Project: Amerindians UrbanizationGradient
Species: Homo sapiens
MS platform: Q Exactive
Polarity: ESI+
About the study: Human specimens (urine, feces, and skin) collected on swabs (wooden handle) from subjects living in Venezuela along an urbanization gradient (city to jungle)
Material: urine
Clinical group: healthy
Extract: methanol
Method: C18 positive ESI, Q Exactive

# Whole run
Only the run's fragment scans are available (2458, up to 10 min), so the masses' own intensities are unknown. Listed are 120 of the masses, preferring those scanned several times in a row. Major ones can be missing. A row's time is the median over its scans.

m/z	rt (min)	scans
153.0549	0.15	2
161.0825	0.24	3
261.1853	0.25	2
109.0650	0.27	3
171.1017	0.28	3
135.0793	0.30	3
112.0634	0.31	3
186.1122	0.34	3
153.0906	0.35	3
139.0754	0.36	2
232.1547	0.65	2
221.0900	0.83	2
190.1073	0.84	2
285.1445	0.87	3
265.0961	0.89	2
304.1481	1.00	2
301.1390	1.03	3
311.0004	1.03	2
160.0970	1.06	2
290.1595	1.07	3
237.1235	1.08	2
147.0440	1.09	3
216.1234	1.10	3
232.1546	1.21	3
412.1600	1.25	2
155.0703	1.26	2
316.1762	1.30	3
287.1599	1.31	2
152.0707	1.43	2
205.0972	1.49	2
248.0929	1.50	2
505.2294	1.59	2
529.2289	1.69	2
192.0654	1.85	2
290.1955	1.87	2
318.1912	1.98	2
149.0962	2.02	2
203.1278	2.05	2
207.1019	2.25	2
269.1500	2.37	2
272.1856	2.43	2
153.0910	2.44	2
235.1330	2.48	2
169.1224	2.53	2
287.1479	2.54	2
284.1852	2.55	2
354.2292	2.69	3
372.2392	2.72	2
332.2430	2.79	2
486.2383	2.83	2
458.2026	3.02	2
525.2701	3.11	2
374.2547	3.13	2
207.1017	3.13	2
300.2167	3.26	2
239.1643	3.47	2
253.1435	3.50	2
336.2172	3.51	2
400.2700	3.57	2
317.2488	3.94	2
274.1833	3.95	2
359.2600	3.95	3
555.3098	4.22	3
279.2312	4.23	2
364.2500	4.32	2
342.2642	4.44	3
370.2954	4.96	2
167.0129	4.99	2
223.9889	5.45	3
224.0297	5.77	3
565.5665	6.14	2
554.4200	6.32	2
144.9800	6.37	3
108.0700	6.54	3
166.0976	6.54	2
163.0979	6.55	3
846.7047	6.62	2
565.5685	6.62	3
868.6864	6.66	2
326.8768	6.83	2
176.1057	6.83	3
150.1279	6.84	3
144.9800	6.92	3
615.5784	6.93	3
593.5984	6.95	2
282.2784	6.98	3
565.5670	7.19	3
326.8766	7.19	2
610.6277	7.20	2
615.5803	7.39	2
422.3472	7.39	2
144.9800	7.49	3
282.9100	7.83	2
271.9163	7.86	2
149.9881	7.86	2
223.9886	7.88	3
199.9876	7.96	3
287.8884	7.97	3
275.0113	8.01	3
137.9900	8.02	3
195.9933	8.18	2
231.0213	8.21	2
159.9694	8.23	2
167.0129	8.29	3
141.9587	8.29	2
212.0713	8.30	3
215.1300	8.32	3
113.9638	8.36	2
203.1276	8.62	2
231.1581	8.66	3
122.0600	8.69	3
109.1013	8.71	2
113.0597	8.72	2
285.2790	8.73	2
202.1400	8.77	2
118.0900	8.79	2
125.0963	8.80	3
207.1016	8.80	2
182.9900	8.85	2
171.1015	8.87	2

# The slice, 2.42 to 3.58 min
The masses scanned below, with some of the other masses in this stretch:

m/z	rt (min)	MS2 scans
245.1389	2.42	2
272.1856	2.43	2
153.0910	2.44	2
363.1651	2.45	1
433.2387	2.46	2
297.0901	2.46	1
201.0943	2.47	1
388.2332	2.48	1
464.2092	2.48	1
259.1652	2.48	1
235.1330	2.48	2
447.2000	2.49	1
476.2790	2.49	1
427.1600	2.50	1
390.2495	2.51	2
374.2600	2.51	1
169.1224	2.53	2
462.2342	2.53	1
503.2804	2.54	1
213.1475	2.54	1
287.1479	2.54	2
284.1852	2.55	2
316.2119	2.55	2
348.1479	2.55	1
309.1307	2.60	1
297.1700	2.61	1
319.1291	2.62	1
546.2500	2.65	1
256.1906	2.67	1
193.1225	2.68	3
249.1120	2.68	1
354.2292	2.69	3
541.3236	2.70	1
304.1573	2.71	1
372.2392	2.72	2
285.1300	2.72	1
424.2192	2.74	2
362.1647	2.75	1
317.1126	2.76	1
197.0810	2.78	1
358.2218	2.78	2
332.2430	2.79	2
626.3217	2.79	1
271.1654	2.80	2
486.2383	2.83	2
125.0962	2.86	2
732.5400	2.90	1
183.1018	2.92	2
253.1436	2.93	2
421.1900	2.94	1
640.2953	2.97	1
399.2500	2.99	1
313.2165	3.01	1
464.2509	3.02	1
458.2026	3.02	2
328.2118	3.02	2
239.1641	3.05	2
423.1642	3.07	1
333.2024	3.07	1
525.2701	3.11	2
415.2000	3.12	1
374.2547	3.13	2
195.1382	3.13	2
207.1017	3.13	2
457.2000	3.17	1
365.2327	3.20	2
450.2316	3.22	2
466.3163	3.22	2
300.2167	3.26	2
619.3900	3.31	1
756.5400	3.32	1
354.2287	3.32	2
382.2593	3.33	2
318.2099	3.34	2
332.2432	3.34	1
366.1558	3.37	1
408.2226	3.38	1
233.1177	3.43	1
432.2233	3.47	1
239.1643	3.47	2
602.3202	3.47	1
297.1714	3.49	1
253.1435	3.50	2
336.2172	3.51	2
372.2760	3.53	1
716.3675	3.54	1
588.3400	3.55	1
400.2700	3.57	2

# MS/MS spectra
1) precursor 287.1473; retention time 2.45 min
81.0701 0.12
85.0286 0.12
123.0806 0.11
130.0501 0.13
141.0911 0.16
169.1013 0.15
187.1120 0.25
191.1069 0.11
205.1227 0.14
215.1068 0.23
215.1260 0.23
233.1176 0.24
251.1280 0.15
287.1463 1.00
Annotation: Small ions: 169.1013 C13H13+, 85.0286 C4H5O2+, 81.0701 C6H9+.

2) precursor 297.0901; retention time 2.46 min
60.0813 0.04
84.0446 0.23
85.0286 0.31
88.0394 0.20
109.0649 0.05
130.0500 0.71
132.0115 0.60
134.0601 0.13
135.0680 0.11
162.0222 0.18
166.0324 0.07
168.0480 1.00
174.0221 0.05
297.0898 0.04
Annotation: Mass differences fit C5H7NO3 to 168.0480. Ranked ion formulas (unconfirmed): C13H17N2O4S+, score 0.66. Top candidate: [M+H]+ of C13H16N2O4S. Assuming C13H17N2O4S+: fragment formulas: 174.0221 C6H8NO3S+, 168.0480 C8H10NOS+, 166.0324 C8H8NOS+, 162.0222 C5H8NO3S+, 134.0601 C8H8NO+, 132.0115 C4H6NO2S+, 130.0500 C5H8NO3+, 109.0649 C7H9O+, 88.0394 C3H6NO2+, 85.0286 C4H5O2+, 84.0446 C4H6NO+, 60.0813 C3H10N+.

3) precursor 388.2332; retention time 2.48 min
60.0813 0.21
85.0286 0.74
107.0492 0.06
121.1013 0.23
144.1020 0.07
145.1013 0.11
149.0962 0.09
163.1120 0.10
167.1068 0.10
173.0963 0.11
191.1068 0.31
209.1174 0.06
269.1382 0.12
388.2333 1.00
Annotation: C19H34NO7+; most likely C19H33NO7 as [M+H]+. No structure assigned. (p = 0.97). Class: Fatty Acyls.
Peak assignments:
  m/z 388.2333 C19H34NO7+ (precursor)
  m/z 269.1382 C14H21O5+
  m/z 209.1174 C12H17O3+
  m/z 191.1068 C12H15O2+
  m/z 173.0963 C12H13O+
  m/z 167.1068 C10H15O2+
  m/z 163.1120 C11H15O+
  m/z 149.0962 C10H13O+
  m/z 145.1013 C11H13+
  m/z 144.1020 C7H14NO2+
  m/z 121.1013 C9H13+
  m/z 107.0492 C7H7O+
  m/z 85.0286 C4H5O2+
  m/z 60.0813 C3H10N+

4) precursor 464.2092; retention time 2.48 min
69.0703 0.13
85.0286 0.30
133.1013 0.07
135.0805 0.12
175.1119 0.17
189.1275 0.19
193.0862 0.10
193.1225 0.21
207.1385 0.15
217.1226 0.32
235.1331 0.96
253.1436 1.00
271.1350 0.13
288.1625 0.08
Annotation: Small ions: 133.1013 C10H13+, 85.0286 C4H5O2+, 69.0703 C5H9+. Ranked ion formulas (unconfirmed): C24H34NO6S+, score 0.17; C27H30NO6+, score 0.09.

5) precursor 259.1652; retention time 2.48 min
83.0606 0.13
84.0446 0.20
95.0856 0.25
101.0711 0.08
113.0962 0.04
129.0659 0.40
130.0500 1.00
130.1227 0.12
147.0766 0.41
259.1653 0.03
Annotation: Tentatively 4-methylhexanoylglutamine, CCC(C)CCC(=O)NC(CCC(N)=O)C(=O)O or a related isomer (C12H22N2O4, [M+H]+). (p = 0.53). Class: Carboxylic acids and derivatives.
Peak assignments:
  m/z 259.1653 C12H23N2O4+ (precursor)
  m/z 147.0766 C5H11N2O3+
  m/z 130.1227 C7H16NO+
  m/z 130.0500 C5H8NO3+
  m/z 129.0659 C5H9N2O2+
  m/z 101.0711 C4H9N2O+
  m/z 95.0856 C7H11+
  m/z 84.0446 C4H6NO+
  m/z 83.0606 C4H7N2+

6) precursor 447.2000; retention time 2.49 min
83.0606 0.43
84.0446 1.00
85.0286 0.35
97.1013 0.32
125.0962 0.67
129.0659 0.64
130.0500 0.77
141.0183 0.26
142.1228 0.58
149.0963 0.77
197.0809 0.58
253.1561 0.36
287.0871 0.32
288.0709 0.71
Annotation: Ion formula probably C19H31N2O10+. (p = 0.77).
Peak assignments:
  m/z 288.0709 C11H14NO8+
  m/z 287.0871 C11H15N2O7+
  m/z 253.1561 C13H21N2O3+
  m/z 197.0809 C10H13O4+
  m/z 149.0963 C10H13O+
  m/z 142.1228 C8H16NO+
  m/z 141.0183 C6H5O4+
  m/z 130.0500 C5H8NO3+
  m/z 129.0659 C5H9N2O2+
  m/z 125.0962 C8H13O+
  m/z 97.1013 C7H13+
  m/z 85.0286 C4H5O2+
  m/z 84.0446 C4H6NO+
  m/z 83.0606 C4H7N2+

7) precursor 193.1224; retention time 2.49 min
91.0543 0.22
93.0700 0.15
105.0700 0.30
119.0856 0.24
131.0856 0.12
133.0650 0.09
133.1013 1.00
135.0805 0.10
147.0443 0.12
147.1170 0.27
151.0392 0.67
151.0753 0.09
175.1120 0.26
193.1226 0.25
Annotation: [M+H-H2O]+ of C12H18O3; probably Jasmonic acid, CCC=CCC1C(=O)CCC1CC(=O)O or a near isomer. (p = 0.78).
Structure candidates for C12H18O3 [M+H-H2O]+, most likely first:
  Jasmonic acid, CCC=CCC1C(=O)CCC1CC(=O)O: 45%
  not listed: 55%
Peak assignments:
  m/z 193.1226 C12H17O2+ (precursor)
  m/z 175.1120 C12H15O+
  m/z 151.0753 C9H11O2+
  m/z 147.1170 C11H15+
  m/z 135.0805 C9H11O+
  m/z 133.1013 C10H13+
  m/z 133.0650 C9H9O+
  m/z 131.0856 C10H11+
  m/z 119.0856 C9H11+
  m/z 105.0700 C8H9+
  m/z 93.0700 C7H9+
  m/z 91.0543 C7H7+

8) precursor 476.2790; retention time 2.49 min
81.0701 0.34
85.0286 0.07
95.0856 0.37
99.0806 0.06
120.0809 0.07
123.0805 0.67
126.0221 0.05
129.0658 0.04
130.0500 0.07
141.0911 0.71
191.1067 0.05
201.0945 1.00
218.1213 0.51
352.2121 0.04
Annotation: Small ions: 130.0500 C5H8NO3+, 120.0809 C8H10N+, 95.0856 C7H11+, 85.0286 C4H5O2+, 81.0701 C6H9+. Ranked ion formulas (unconfirmed): C22H42N3O6S+, score 0.14.

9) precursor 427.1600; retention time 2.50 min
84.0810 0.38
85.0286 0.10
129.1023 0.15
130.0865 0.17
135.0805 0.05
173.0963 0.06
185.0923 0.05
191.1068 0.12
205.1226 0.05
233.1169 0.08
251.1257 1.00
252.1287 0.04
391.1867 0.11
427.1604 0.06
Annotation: Small ions: 85.0286 C4H5O2+, 84.0810 C5H10N+. Possible markers: 84.0810 (lysine or pipecolate immonium).

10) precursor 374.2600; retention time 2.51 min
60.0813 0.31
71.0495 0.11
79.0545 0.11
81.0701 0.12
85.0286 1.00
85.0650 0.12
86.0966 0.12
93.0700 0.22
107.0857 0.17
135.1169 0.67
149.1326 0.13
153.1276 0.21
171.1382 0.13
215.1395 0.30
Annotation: Small ions: 149.1326 C11H17+, 135.1169 C10H15+, 107.0857 C8H11+, 93.0700 C7H9+, 86.0966 C5H12N+, 85.0286 C4H5O2+, 81.0701 C6H9+, 79.0545 C6H7+, 71.0495 C4H7O+, 60.0813 C3H10N+. Possible markers: 85.0286 (the acylcarnitine marker).

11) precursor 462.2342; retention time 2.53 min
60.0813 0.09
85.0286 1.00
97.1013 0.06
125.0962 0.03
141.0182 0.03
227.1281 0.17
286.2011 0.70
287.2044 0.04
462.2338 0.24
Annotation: C21H36NO10+; most likely C21H35NO10 as [M+H]+. No structure assigned. (p = 0.86). Class: Fatty Acyls.
Peak assignments:
  m/z 462.2338 C21H36NO10+ (precursor)
  m/z 286.2011 C15H28NO4+
  m/z 227.1281 C12H19O4+
  m/z 97.1013 C7H13+
  m/z 85.0286 C4H5O2+
  m/z 60.0813 C3H10N+

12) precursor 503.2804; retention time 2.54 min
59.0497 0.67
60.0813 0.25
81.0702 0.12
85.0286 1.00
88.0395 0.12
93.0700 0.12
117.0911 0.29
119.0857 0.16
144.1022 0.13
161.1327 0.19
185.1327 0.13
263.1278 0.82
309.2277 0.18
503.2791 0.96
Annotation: Small ions: 161.1327 C12H17+, 119.0857 C9H11+, 93.0700 C7H9+, 88.0395 C3H6NO2+, 85.0286 C4H5O2+, 81.0702 C6H9+, 60.0813 C3H10N+, 59.0497 C3H7O+. Possible markers: 85.0286 (the acylcarnitine marker).

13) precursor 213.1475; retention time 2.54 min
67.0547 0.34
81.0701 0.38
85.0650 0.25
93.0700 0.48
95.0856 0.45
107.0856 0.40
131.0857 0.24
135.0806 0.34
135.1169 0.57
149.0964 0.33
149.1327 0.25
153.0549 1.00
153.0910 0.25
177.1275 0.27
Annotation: Ion formula probably C12H21O3+. (p = 0.87).
Peak assignments:
  m/z 177.1275 C12H17O+
  m/z 153.0910 C9H13O2+
  m/z 149.1327 C11H17+
  m/z 149.0964 C10H13O+
  m/z 135.1169 C10H15+
  m/z 135.0806 C9H11O+
  m/z 131.0857 C10H11+
  m/z 107.0856 C8H11+
  m/z 95.0856 C7H11+
  m/z 93.0700 C7H9+
  m/z 85.0650 C5H9O+
  m/z 81.0701 C6H9+
  m/z 67.0547 C5H7+

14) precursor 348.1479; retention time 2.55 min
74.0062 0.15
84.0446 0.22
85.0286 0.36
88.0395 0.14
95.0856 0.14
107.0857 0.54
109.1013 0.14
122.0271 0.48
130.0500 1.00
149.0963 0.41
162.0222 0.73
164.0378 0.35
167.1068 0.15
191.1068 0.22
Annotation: C15H26NO6S+; most likely C15H25NO6S as [M+H]+. No structure assigned. A better scan would help confirm this. (p = 0.76).
Peak assignments:
  m/z 191.1068 C12H15O2+
  m/z 167.1068 C10H15O2+
  m/z 164.0378 C5H10NO3S+
  m/z 162.0222 C5H8NO3S+
  m/z 149.0963 C10H13O+
  m/z 130.0500 C5H8NO3+
  m/z 122.0271 C3H8NO2S+
  m/z 109.1013 C8H13+
  m/z 107.0857 C8H11+
  m/z 95.0856 C7H11+
  m/z 88.0395 C3H6NO2+
  m/z 85.0286 C4H5O2+
  m/z 84.0446 C4H6NO+
  m/z 74.0062 C2H4NS+

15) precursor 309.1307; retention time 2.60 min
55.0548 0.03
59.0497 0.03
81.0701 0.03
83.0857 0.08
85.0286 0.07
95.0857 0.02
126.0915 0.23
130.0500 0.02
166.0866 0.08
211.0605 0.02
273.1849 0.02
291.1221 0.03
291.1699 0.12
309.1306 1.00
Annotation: Ion formula probably C14H22NaO6+. This ion alone may not settle the call.

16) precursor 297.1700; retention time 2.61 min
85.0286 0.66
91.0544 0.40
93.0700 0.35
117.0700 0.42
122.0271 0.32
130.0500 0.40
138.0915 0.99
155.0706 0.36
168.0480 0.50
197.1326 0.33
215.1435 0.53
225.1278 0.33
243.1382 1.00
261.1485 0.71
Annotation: Ion formula probably C16H25O5+. A better scan would help confirm this. (p = 0.81).
Peak assignments:
  m/z 261.1485 C16H21O3+
  m/z 243.1382 C16H19O2+
  m/z 225.1278 C16H17O+
  m/z 215.1435 C15H19O+
  m/z 197.1326 C15H17+
  m/z 155.0706 C8H11O3+
  m/z 117.0700 C9H9+
  m/z 93.0700 C7H9+
  m/z 91.0544 C7H7+
  m/z 85.0286 C4H5O2+

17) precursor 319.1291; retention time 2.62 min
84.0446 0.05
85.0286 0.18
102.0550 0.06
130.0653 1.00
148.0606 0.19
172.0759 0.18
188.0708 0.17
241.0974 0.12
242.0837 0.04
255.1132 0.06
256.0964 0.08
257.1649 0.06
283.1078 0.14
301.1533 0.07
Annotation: Tentatively 2-[3-(1H-indol-3-yl)propanoylamino]pentanedioic acid, O=C(O)CCC(NC(=O)CCc1c[nH]c2ccccc12)C(=O)O (C16H18N2O5, [M+H]+). (p = 0.59). Class: Carboxylic acids and derivatives.
Structure candidates for C16H18N2O5 [M+H]+, most likely first:
  2-[3-(1H-indol-3-yl)propanoylamino]pentanedioic acid, O=C(O)CCC(NC(=O)CCc1c[nH]c2ccccc12)C(=O)O: 59%
  2-(3-indol-1-ylpropanoylamino)pentanedioic acid, O=C(O)CCC(NC(=O)CCn1ccc2ccccc21)C(=O)O: 3%
  not listed: 38%
Peak assignments:
  m/z 283.1078 C16H15N2O3+
  m/z 256.0964 C15H14NO3+
  m/z 255.1132 C15H15N2O2+
  m/z 241.0974 C14H13N2O2+
  m/z 188.0708 C11H10NO2+
  m/z 172.0759 C11H10NO+
  m/z 148.0606 C5H10NO4+
  m/z 130.0653 C9H8N+
  m/z 102.0550 C4H8NO2+
  m/z 85.0286 C4H5O2+
  m/z 84.0446 C4H6NO+

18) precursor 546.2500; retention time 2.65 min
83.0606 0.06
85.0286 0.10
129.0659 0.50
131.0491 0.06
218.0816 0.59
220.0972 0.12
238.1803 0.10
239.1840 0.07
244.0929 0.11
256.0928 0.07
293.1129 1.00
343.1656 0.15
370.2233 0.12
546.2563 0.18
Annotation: Small ions: 129.0659 C5H9N2O2+, 85.0286 C4H5O2+, 83.0606 C4H7N2+.

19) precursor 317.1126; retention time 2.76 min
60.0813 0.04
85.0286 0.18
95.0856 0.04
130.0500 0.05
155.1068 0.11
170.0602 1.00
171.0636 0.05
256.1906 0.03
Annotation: C16H17N2O5+; most likely C16H16N2O5 as [M+H]+. No structure assigned. (p = 0.89).
Structure candidates for C16H16N2O5 [M+H]+, most likely first:
  O=C(O)CCC(NC(=O)C=Cc1c[nH]c2ccccc12)C(=O)O (in silico): 12%
  O=C(O)CCC(NC(=O)C=Cc1cc2ccccc2[nH]1)C(=O)O (in silico): 5%
  not listed: 83%
Peak assignments:
  m/z 170.0602 C11H8NO+
  m/z 130.0500 C5H8NO3+
  m/z 95.0856 C7H11+
  m/z 85.0286 C4H5O2+
  m/z 60.0813 C3H10N+

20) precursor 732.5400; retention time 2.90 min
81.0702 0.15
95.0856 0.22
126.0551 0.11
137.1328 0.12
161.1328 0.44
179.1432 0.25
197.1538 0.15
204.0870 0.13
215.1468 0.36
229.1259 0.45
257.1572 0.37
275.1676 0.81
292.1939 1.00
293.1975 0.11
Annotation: Small ions: 161.1328 C12H17+, 137.1328 C10H17+, 95.0856 C7H11+, 81.0702 C6H9+.

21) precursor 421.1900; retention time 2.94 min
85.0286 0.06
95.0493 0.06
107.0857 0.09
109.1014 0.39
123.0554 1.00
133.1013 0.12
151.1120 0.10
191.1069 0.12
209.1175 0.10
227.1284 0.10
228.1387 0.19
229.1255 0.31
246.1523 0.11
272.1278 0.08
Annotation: Ion formula probably C18H30NO10+. What was isolated is the M+1 isotope of that ion.

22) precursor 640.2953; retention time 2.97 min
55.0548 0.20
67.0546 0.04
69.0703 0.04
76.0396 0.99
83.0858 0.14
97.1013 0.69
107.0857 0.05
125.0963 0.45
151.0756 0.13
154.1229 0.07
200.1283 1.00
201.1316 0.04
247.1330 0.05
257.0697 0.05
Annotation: Small ions: 107.0857 C8H11+, 97.1013 C7H13+, 83.0858 C6H11+, 76.0396 C2H6NO2+, 55.0548 C4H7+. Ranked ion formulas (unconfirmed): C31H46NO13+, score 0.36.

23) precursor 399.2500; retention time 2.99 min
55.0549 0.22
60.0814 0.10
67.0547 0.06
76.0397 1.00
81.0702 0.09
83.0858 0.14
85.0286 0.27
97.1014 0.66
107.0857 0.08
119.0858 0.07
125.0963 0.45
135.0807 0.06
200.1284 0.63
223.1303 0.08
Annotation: The ion at 200.1284 would be the monomer if this is a proton-bound dimer. Small ions: 119.0858 C9H11+, 107.0857 C8H11+, 97.1014 C7H13+, 85.0286 C4H5O2+, 83.0858 C6H11+, 81.0702 C6H9+, 76.0397 C2H6NO2+, 67.0547 C5H7+, 60.0814 C3H10N+, 55.0549 C4H7+. Possible markers: 85.0286 (the acylcarnitine marker). Ranked ion formulas (unconfirmed): C20H35N2O6+, score 0.23.

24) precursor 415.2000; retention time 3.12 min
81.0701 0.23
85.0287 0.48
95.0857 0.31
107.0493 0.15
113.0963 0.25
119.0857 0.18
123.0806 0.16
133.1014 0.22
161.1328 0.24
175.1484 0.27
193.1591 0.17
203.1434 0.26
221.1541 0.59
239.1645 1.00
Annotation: Small ions: 161.1328 C12H17+, 133.1014 C10H13+, 119.0857 C9H11+, 95.0857 C7H11+, 85.0287 C4H5O2+, 81.0701 C6H9+.

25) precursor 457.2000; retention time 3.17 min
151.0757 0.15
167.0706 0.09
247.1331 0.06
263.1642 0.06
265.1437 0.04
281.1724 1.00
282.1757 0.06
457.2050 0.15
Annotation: Ranked ion formulas (unconfirmed): C21H33N2O7S+, score 0.16.

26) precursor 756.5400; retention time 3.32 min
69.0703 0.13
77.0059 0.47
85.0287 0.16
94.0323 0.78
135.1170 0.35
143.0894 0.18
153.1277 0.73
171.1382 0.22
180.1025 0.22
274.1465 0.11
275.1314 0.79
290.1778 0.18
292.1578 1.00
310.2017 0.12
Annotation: Ion formula probably C40H74N3O10+. This ion alone may not settle the call. (p = 0.67).
Peak assignments:
  m/z 310.2017 C17H28NO4+
  m/z 292.1578 C19H20N2O+•
  m/z 290.1778 C20H22N2+•
  m/z 275.1314 C19H17NO+•
  m/z 274.1465 C19H18N2+•
  m/z 180.1025 C10H14NO2+
  m/z 171.1382 C10H19O2+
  m/z 153.1277 C10H17O+
  m/z 135.1170 C10H15+
  m/z 85.0287 C4H5O2+
  m/z 69.0703 C5H9+

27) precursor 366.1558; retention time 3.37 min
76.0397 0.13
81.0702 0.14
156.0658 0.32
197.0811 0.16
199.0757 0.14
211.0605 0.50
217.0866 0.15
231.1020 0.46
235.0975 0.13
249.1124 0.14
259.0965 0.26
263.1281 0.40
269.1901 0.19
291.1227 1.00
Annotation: Mass differences fit C2H5NO2 to 291.1227. Ranked ion formulas (unconfirmed): C18H24NO7+, score 0.51. Assuming C18H24NO7+: fragments: 291.1227 C16H19O5+, 263.1281 C15H19O4+, 259.0965 C15H15O4+, 249.1124 C14H17O4+, 235.0975 C13H15O4+, 231.1020 C14H15O3+, 217.0866 C13H13O3+, 211.0605 C10H11O5+, 199.0757 C13H11O2+, 197.0811 C10H13O4+, 156.0658 C7H10NO3+, 81.0702 C6H9+.

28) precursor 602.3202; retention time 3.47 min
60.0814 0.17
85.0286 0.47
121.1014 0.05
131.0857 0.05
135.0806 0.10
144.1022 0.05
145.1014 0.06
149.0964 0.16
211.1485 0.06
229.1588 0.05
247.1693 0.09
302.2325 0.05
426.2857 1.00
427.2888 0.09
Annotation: Small ions: 145.1014 C11H13+, 131.0857 C10H11+, 121.1014 C9H13+, 85.0286 C4H5O2+, 60.0814 C3H10N+. Possible markers: 85.0286 (the acylcarnitine marker). Ranked ion formulas (unconfirmed): C29H48NO12+, score 0.12.

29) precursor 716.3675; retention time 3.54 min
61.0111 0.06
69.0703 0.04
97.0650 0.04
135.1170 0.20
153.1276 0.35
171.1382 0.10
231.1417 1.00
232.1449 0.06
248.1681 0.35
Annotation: Small ions: 135.1170 C10H15+. Ranked ion formulas (unconfirmed): C35H58NO12S+, score 0.48.

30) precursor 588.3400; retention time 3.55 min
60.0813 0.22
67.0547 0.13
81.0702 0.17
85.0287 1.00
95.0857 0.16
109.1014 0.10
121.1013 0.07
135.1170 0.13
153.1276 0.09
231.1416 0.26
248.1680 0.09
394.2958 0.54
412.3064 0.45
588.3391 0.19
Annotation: C29H50NO11+; most likely C29H49NO11 as [M+H]+. No structure assigned. (p = 0.78).
Peak assignments:
  m/z 588.3391 C29H50NO11+ (precursor)
  m/z 412.3064 C23H42NO5+
  m/z 394.2958 C23H40NO4+
  m/z 153.1276 C10H17O+
  m/z 135.1170 C10H15+
  m/z 121.1013 C9H13+
  m/z 109.1014 C8H13+
  m/z 95.0857 C7H11+
  m/z 85.0287 C4H5O2+
  m/z 81.0702 C6H9+
  m/z 67.0547 C5H7+
  m/z 60.0813 C3H10N+

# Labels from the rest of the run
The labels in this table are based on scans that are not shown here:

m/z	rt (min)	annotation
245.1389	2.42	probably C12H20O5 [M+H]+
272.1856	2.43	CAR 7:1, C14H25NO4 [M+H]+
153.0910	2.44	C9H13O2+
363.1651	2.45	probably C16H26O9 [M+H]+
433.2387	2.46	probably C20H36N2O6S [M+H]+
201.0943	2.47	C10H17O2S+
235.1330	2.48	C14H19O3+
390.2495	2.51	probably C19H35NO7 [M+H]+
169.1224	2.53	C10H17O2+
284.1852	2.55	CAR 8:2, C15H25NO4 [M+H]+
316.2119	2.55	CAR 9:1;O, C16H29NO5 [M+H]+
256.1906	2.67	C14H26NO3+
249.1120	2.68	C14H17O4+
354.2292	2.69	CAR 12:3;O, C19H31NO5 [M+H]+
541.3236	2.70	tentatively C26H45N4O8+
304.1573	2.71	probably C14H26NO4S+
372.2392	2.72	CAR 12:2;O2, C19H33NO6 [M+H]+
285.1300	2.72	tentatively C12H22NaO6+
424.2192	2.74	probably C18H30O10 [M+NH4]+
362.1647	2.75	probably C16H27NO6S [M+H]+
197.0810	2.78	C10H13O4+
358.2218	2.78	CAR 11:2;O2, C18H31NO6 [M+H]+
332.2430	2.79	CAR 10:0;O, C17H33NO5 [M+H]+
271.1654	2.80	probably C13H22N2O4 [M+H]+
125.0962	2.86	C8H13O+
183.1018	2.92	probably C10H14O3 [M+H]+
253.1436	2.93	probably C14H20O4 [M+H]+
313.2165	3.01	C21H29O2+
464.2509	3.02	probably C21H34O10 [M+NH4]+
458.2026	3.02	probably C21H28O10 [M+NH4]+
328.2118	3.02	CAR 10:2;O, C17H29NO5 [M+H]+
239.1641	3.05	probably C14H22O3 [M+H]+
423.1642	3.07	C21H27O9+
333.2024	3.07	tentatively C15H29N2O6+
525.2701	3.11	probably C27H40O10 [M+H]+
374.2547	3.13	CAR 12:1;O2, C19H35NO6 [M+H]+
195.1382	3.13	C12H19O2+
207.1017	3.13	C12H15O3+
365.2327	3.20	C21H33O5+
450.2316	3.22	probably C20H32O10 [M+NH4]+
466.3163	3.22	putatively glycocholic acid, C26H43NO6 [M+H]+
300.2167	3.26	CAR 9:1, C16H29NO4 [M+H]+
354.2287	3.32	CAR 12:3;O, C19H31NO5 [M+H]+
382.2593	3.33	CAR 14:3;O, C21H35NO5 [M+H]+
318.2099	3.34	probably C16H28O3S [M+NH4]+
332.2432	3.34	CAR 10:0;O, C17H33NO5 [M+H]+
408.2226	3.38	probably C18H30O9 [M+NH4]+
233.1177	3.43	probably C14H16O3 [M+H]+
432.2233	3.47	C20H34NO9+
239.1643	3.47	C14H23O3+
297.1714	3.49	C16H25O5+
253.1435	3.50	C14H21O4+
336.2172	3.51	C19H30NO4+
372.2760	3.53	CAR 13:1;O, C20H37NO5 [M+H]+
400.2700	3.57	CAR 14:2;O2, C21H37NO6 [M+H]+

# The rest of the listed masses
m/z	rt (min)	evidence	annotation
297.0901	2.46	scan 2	unlabelled
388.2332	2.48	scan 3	probably C19H33NO7 [M+H]+
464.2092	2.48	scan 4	unlabelled
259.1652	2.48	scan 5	tentatively 4-methylhexanoylglutamine or an isomer, C12H22N2O4 [M+H]+
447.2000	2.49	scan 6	tentatively C19H31N2O10+
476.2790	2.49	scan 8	unlabelled
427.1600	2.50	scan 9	unlabelled
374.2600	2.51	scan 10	unlabelled
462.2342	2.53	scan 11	probably C21H35NO10 [M+H]+
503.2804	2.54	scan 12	unlabelled
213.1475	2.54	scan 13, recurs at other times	tentatively C12H21O3+ (perhaps background, or a peak's tail)
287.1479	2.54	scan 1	unlabelled
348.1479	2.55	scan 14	probably C15H25NO6S [M+H]+
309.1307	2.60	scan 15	tentatively C14H22NaO6+
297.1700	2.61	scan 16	tentatively C16H25O5+
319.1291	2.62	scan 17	tentatively 2-[3-(1H-indol-3-yl)propanoylamino]pentanedioic acid, C16H18N2O5 [M+H]+
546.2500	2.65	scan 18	unlabelled
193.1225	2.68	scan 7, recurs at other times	likely Jasmonic acid or an isomer, C12H18O3 [M+H-H2O]+ (perhaps background, or a peak's tail)
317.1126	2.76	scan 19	probably C16H16N2O5 [M+H]+
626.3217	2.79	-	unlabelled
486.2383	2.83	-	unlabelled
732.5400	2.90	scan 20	unlabelled
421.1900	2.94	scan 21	perhaps an isotope peak of C18H30NO10+
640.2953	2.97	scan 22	unlabelled
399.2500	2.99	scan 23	unlabelled
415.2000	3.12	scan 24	unlabelled
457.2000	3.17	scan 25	unlabelled
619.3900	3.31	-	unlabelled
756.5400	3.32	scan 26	tentatively C40H74N3O10+
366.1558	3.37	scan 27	unlabelled
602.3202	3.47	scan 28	unlabelled
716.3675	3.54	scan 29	unlabelled
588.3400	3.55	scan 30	probably C29H49NO11 [M+H]+